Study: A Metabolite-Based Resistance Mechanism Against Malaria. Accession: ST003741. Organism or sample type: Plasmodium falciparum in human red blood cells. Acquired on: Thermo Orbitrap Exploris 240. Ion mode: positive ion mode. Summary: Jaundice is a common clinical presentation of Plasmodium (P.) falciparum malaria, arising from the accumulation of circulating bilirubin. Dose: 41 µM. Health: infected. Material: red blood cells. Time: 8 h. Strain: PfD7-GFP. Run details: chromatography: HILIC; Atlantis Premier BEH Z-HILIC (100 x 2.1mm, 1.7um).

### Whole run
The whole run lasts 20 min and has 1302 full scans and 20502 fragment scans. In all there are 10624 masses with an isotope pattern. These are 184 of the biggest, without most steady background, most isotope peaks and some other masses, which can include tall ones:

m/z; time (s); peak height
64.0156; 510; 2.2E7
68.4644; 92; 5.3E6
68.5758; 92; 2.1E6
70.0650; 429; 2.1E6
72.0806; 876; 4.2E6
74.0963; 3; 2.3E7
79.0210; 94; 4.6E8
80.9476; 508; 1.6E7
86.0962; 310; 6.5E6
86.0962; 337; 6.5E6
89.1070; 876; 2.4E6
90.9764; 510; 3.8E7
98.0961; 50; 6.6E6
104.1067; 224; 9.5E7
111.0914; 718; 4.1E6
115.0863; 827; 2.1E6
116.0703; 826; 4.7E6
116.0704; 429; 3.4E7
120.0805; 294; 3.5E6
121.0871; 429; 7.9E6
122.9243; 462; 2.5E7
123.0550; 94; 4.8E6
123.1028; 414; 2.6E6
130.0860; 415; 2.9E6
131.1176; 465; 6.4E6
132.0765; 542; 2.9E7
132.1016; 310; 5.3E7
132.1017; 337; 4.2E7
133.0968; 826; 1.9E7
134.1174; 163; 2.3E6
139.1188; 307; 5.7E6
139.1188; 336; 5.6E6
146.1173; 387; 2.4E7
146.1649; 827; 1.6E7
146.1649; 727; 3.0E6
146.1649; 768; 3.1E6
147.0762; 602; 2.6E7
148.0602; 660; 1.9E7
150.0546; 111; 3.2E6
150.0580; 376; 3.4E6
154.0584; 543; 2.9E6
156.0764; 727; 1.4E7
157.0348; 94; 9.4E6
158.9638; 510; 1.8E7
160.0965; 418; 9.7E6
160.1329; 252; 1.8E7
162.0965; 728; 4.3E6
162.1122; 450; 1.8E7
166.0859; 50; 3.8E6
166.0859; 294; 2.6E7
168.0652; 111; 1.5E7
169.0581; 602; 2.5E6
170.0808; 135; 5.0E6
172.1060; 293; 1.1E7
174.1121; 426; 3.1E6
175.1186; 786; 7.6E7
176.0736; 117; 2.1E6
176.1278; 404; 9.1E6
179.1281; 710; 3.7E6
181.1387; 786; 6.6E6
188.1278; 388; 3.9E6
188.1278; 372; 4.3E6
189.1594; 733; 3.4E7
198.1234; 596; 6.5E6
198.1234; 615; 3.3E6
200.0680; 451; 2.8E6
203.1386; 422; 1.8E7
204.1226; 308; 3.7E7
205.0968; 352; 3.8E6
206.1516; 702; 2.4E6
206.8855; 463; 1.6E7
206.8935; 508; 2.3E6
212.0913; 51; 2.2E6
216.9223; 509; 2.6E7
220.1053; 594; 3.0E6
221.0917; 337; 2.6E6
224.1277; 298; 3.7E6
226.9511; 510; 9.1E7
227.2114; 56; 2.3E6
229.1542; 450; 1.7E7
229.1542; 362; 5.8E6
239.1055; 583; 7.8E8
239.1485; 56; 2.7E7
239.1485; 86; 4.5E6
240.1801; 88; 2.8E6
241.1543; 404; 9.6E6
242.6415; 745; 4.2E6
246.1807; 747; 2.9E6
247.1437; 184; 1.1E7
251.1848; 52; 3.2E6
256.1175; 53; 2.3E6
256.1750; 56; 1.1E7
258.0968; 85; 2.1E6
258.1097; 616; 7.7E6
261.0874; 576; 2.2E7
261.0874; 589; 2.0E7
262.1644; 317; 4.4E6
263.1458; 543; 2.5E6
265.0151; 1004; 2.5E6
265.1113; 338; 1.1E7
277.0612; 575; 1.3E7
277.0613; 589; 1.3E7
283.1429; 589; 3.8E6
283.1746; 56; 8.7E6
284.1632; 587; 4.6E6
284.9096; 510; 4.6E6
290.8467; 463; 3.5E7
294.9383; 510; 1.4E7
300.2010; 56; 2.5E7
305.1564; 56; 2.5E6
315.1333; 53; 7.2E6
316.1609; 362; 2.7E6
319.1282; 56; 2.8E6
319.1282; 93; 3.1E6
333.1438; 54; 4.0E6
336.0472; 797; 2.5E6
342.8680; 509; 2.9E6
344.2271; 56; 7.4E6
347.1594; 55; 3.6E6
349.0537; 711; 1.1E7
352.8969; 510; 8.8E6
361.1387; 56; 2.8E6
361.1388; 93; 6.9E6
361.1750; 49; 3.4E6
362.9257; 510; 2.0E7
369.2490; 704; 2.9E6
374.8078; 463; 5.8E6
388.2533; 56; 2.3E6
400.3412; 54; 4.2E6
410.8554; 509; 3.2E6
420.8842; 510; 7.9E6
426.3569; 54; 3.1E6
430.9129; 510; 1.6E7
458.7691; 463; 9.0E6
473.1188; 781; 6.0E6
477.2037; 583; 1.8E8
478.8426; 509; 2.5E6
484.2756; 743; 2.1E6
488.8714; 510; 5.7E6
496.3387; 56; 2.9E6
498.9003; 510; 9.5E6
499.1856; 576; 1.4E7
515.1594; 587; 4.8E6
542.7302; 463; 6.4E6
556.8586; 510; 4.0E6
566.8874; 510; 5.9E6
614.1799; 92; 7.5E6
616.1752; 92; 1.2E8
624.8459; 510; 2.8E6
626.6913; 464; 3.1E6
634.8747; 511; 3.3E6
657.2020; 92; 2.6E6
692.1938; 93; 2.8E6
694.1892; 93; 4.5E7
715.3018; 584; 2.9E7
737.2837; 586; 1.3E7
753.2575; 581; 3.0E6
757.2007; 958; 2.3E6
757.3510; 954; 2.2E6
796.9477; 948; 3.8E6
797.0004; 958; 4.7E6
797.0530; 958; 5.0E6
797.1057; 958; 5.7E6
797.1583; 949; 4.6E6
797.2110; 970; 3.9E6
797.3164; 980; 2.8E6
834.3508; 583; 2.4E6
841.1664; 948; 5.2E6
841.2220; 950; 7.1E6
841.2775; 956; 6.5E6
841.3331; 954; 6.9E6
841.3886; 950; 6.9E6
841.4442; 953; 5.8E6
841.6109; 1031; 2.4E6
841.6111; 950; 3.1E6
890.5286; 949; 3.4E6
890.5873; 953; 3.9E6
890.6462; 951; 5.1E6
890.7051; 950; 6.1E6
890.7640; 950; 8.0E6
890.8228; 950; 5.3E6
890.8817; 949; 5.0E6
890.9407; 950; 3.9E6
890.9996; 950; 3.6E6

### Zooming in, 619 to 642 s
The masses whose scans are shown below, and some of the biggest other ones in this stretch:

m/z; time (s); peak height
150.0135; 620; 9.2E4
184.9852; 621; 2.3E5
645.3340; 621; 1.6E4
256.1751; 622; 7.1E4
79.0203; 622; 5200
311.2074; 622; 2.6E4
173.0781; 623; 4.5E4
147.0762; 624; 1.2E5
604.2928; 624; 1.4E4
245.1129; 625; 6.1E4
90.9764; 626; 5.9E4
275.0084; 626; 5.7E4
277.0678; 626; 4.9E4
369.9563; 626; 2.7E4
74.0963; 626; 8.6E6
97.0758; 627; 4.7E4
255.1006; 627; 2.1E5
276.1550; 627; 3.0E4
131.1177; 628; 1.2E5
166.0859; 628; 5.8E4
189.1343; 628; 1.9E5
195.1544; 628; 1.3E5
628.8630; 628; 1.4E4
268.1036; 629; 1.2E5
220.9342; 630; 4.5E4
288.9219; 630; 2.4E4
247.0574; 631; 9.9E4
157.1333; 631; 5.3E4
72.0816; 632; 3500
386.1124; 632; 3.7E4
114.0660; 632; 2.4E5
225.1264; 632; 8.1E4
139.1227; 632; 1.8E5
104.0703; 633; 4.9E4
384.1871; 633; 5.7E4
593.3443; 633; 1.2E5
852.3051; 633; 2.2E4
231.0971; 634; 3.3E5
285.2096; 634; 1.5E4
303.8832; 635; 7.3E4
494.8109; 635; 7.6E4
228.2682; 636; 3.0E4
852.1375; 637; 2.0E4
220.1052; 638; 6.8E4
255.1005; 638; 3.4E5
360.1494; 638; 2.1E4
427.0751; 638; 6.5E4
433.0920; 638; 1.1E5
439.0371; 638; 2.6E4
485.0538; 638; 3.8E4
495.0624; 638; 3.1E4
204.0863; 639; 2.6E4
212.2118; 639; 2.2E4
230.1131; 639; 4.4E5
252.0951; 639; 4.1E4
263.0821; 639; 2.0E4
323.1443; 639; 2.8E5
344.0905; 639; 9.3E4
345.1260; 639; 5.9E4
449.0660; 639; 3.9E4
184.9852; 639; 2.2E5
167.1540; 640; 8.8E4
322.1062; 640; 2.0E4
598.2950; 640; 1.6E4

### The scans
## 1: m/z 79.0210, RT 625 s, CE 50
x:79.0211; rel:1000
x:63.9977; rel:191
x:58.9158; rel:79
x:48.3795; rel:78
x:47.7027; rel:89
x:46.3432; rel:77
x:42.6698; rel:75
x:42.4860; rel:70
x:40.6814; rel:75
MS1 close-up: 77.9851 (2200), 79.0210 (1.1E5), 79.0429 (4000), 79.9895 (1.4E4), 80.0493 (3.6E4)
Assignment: Composition C2H7OS+; not identified further. A better scan would help confirm this.

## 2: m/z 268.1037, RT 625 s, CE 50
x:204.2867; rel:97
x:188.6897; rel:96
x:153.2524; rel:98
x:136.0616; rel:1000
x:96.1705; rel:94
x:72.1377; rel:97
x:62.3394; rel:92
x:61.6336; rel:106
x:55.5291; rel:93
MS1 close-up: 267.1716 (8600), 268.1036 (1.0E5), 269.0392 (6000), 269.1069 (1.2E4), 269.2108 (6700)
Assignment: Composition C10H14N5O4+; not identified further. A better scan would help confirm this.
Candidates for C10H13N5O4 [M+H]+, with the chance of each: 2-(hydroxymethyl)-5-(2-imino-1H-purin-9-yl)oxolane-3,4-diol, N=c1nc2c(c[nH]1)ncn2C1OC(CO)C(O)C1O, p=0.14; Adenosine, Nc1ncnc2c1ncn2C1OC(CO)C(O)C1O, p=0.05; 2-(6-aminopurin-9-yl)oxane-3,4,5-triol, Nc1ncnc2c1ncn2C1OCC(O)C(O)C1O, p=0.04; not listed, p=0.77
Assigned peaks: 136.0616 C5H6N5+

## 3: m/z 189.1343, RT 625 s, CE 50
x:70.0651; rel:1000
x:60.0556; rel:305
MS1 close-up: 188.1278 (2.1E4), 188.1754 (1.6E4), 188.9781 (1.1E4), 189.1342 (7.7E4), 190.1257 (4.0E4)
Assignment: Composition C7H17N4O2+; not identified further.
Assigned peaks: 70.0651 C4H8N+

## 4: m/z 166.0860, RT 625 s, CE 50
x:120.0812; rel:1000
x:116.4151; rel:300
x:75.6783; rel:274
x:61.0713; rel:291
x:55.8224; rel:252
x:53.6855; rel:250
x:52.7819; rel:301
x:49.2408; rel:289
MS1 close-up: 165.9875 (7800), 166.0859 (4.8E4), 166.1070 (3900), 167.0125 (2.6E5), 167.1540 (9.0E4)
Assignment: Composition C9H12NO2+; not identified further. A better scan would help confirm this. Much of the strong signal is not assigned to this ion.

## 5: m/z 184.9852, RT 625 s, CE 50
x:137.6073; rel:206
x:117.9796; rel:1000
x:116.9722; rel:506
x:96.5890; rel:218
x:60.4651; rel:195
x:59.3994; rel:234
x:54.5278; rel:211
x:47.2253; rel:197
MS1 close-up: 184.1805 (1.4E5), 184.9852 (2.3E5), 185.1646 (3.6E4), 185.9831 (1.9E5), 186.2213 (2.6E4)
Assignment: Reads as inorganic or metal-containing ion. A better scan would help confirm this.

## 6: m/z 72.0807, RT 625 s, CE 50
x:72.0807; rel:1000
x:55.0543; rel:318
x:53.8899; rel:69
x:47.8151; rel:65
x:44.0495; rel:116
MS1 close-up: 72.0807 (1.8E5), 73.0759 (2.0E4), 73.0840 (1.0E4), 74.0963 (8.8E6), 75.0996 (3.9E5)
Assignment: C4H10N+; most likely C4H9N as [M+H]+. No structure assigned.
Candidates, with the chance of each: Pyrrolidine, C1CCNC1 as [M+H]+, p=0.22; 1-aminobutan-2-ol, CCC(O)CN as [M+H-H2O]+, p=0.03; not listed, p=0.75
Assigned peaks: 44.0495 C2H6N+ (loss of C2H4); 55.0543 C4H7+ (loss of NH3); 72.0807 precursor

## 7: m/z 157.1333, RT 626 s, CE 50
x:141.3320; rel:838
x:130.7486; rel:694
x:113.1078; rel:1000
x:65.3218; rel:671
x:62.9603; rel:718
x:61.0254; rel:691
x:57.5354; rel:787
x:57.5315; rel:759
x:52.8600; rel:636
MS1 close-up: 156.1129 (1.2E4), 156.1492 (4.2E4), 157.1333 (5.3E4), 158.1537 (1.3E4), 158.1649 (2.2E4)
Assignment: Tentative composition C8H17N2O+. Much of the strong signal is not assigned to this ion.

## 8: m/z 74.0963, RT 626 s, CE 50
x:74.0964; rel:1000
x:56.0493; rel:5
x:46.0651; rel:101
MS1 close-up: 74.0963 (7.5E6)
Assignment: Composition C4H12N+; not identified further. Class: Organonitrogen compounds.
Assigned peaks: 46.0651 C2H8N+ (loss of C2H4); 74.0964 precursor

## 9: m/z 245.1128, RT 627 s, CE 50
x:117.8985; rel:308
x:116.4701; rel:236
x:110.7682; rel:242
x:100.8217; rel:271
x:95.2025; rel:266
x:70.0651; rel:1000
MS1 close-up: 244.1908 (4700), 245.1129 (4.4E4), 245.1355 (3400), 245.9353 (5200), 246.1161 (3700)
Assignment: Composition C10H17N2O5+; not identified further. A better scan would help confirm this. Much of the strong signal is not assigned to this ion.

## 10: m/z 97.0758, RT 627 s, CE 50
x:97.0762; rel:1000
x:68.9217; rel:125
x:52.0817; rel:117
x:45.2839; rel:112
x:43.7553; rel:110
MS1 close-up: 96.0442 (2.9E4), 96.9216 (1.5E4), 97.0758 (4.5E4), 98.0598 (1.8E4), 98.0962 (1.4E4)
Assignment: Composition C5H9N2+; not identified further. A better scan would help confirm this.

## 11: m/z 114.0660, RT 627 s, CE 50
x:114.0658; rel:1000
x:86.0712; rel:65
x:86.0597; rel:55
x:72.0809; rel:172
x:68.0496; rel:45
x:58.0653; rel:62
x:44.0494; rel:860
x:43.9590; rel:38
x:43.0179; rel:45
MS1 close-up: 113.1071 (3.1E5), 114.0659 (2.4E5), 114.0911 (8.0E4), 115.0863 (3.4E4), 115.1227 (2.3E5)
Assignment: Likely Creatinine, CN1CC(=O)NC1=N (C4H7N3O, [M+H]+). Class: Carboxylic acids and derivatives.
Candidates for C4H7N3O [M+H]+, with the chance of each: Creatinine, CN1CC(=O)NC1=N, p=0.87; not listed, p=0.13
Assigned peaks: 43.0179 C2H3O+ (loss of C2H5N3); 44.0494 C2H6N+ (loss of C2H2N2O); 58.0653 C3H8N+ (loss of CN2O); 86.0712 C3H8N3+ (loss of CO); 114.0658 precursor

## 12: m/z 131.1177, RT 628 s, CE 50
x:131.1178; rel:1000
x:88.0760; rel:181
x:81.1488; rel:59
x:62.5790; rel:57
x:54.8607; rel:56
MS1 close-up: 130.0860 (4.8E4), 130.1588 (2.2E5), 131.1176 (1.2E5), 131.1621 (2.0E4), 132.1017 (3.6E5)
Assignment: C6H15N2O+; most likely C6H14N2O as [M+H]+. No structure assigned. A better scan would help confirm this.
Candidates for C6H14N2O [M+H]+, with the chance of each: 1-Piperazineethanol, OCCN1CCNCC1, p=0.23; not listed, p=0.77
Assigned peaks: 88.0760 C4H10NO+ (loss of C2H5N); 131.1178 precursor

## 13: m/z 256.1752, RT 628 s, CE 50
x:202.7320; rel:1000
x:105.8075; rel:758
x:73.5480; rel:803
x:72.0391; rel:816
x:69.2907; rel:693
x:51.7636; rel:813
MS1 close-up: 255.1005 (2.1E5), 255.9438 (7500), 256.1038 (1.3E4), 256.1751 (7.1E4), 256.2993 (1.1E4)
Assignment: Tentative composition C10H26NO6+. Another ion of the same compound would help confirm this. Much of the strong signal is not assigned to this ion.

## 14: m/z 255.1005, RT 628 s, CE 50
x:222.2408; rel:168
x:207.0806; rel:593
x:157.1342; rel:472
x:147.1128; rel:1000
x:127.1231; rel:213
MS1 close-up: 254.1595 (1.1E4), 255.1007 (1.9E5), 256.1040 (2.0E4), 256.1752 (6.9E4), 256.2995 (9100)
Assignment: Tentative composition C8H19N2O5S+. A better scan would help confirm this.
Assigned peaks: 127.1231 C7H15N2+; 147.1128 C6H15N2O2+; 157.1342 C8H17N2O+ (loss of H2O4S)

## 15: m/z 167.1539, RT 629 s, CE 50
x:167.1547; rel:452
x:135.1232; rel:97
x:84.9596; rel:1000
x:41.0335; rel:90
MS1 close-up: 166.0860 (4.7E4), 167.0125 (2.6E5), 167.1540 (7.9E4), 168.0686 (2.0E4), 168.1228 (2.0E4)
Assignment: Tentative composition C10H19N2+. Much of the strong signal is not assigned to this ion. The spectrum may be mixed.

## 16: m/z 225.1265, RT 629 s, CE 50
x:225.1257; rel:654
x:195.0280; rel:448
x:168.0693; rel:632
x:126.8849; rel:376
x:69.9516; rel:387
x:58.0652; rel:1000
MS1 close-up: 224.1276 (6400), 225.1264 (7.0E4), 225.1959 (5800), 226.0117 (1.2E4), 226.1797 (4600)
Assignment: Composition C8H21N2O3S+; not identified further. A better scan would help confirm this.
Assigned peaks: 58.0652 C3H8N+; 168.0693 C5H14NO3S+ (loss of C3H7N); 225.1257 precursor

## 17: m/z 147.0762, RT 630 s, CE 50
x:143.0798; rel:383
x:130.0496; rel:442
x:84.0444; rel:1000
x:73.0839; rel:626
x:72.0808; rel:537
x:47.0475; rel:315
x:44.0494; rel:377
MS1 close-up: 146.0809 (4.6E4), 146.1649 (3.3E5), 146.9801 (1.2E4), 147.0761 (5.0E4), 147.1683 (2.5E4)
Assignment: Likely Glutamine, NC(=O)CCC(N)C(=O)O (C5H10N2O3, [M+H]+).
Candidates for C5H10N2O3 [M+H]+, with the chance of each: Glutamine, NC(=O)CCC(N)C(=O)O, p=0.73; not listed, p=0.27
Assigned peaks: 44.0494 C2H6N+; 72.0808 C4H10N+ (loss of CHNO3); 84.0444 C4H6NO+ (loss of CH5NO2); 130.0496 C5H8NO3+ (loss of NH3)

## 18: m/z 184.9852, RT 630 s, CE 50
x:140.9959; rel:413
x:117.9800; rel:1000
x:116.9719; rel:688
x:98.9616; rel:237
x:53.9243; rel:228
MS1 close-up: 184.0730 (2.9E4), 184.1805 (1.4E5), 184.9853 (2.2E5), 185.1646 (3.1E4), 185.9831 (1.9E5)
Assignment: Reads as inorganic or metal-containing ion.

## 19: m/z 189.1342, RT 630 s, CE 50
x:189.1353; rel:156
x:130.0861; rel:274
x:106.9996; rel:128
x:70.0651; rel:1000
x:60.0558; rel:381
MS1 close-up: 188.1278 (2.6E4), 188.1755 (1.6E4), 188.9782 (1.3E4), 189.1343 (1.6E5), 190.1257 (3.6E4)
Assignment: C7H17N4O2+; most likely C7H16N4O2 as [M+H]+. No structure assigned. Class: Carboxylic acids and derivatives.
Candidates for C7H16N4O2 [M+H]+, with the chance of each: Arginine methyl ester, COC(=O)C(N)CCCN=C(N)N, p=0.22; not listed, p=0.78
Assigned peaks: 70.0651 C4H8N+; 130.0861 C6H12NO2+ (loss of CH5N3); 189.1353 precursor

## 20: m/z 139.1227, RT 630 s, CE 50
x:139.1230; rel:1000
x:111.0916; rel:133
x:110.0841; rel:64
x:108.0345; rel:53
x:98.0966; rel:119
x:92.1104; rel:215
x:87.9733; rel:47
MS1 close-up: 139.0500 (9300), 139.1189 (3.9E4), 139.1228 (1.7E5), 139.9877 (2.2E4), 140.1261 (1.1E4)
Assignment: Composition C8H15N2+; not identified further.
Assigned peaks: 98.0966 C6H12N+ (loss of C2H3N); 111.0916 C6H11N2+ (loss of C2H4); 139.1230 precursor

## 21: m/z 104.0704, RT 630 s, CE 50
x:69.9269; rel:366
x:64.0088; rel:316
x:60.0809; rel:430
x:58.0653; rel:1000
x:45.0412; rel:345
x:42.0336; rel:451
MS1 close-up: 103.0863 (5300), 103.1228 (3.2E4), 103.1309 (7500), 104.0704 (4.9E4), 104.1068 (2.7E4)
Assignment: [M+H]+ of C4H9NO2; best candidate, uncertain: Dimethylglycine, CN(C)CC(=O)O. Class: Carboxylic acids and derivatives.
Candidates for C4H9NO2 [M+H]+, with the chance of each: Dimethylglycine, CN(C)CC(=O)O, p=0.53; not listed, p=0.47
Assigned peaks: 42.0336 C2H4N+ (loss of C2H6O2); 58.0653 C3H8N+ (loss of CH2O2); 60.0809 C3H10N+ (loss of CO2)

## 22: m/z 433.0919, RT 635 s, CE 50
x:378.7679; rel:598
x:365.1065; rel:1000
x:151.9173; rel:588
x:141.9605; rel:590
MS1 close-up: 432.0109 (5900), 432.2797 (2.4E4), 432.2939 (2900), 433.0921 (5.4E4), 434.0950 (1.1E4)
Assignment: Reads as inorganic or metal-containing ion.

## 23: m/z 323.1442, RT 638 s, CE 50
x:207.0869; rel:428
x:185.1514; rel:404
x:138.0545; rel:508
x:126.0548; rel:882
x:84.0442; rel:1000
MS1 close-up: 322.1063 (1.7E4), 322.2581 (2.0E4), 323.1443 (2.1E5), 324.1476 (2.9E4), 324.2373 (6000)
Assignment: Composition C12H23N2O8+; not identified further.
Candidates for C12H22N2O8 [M+H]+, with the chance of each: 3-O-(N-acetyl-glucosaminyl)-threonine, CC(=O)NC1C(OC(C)C(N)C(=O)O)OC(CO)C(O)C1O, p=0.44; not listed, p=0.56
Assigned peaks: 84.0442 C4H6NO+; 126.0548 C6H8NO2+; 138.0545 C7H8NO2+; 207.0869 C8H15O6+

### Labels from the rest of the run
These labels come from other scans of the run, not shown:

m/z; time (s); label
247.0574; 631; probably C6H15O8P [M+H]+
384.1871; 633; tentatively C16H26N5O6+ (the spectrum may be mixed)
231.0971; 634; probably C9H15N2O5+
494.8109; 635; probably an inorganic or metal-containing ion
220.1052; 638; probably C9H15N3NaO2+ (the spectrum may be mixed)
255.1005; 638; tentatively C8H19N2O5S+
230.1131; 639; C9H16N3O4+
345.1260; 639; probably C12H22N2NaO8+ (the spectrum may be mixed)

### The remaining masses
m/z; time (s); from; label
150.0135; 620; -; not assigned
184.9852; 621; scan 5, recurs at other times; probably an inorganic or metal-containing ion (perhaps background, or a peak's tail)
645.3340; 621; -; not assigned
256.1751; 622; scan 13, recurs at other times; tentatively C10H26NO6+ (the spectrum may be mixed) (perhaps background, or a peak's tail)
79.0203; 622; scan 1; probably C2H7OS+
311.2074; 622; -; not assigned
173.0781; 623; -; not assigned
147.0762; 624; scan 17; likely Glutamine, C5H10N2O3 [M+H]+
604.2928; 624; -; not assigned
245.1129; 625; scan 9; probably C10H17N2O5+ (the spectrum may be mixed)
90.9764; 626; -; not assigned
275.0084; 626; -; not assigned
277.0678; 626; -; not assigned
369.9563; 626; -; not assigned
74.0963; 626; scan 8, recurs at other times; C4H12N+ (perhaps background, or a peak's tail)
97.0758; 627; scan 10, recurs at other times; probably C5H9N2+ (perhaps background, or a peak's tail)
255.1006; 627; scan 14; tentatively C8H19N2O5S+
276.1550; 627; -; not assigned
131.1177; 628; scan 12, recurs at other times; probably C6H14N2O [M+H]+ (perhaps background, or a peak's tail)
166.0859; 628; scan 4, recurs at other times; probably C9H12NO2+ (the spectrum may be mixed) (perhaps background, or a peak's tail)
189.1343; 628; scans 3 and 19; probably C7H16N4O2 [M+H]+
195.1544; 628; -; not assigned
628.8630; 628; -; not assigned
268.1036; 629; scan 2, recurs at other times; probably C10H14N5O4+ (perhaps background, or a peak's tail)
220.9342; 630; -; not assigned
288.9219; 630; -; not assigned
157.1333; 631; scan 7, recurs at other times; tentatively C8H17N2O+ (the spectrum may be mixed) (perhaps background, or a peak's tail)
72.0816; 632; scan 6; probably C4H9N [M+H]+
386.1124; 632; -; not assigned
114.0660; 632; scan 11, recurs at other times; likely Creatinine, C4H7N3O [M+H]+ (perhaps background, or a peak's tail)
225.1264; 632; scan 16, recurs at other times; probably C8H21N2O3S+ (perhaps background, or a peak's tail)
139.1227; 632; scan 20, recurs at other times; C8H15N2+ (perhaps background, or a peak's tail)
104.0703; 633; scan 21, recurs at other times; tentatively Dimethylglycine, C4H9NO2 [M+H]+ (perhaps background, or a peak's tail)
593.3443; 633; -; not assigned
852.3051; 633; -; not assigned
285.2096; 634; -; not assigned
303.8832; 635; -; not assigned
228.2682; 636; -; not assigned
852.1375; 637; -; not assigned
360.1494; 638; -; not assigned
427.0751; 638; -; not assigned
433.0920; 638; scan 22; probably an inorganic or metal-containing ion
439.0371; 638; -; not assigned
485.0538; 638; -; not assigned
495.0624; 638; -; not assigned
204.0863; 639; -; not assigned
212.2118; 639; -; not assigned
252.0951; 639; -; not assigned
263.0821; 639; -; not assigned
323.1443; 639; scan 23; C12H23N2O8+
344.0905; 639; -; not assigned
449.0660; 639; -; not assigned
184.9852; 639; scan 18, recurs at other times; probably an inorganic or metal-containing ion (perhaps background, or a peak's tail)
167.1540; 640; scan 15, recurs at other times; tentatively C10H19N2+ (the spectrum may be mixed) (perhaps background, or a peak's tail)
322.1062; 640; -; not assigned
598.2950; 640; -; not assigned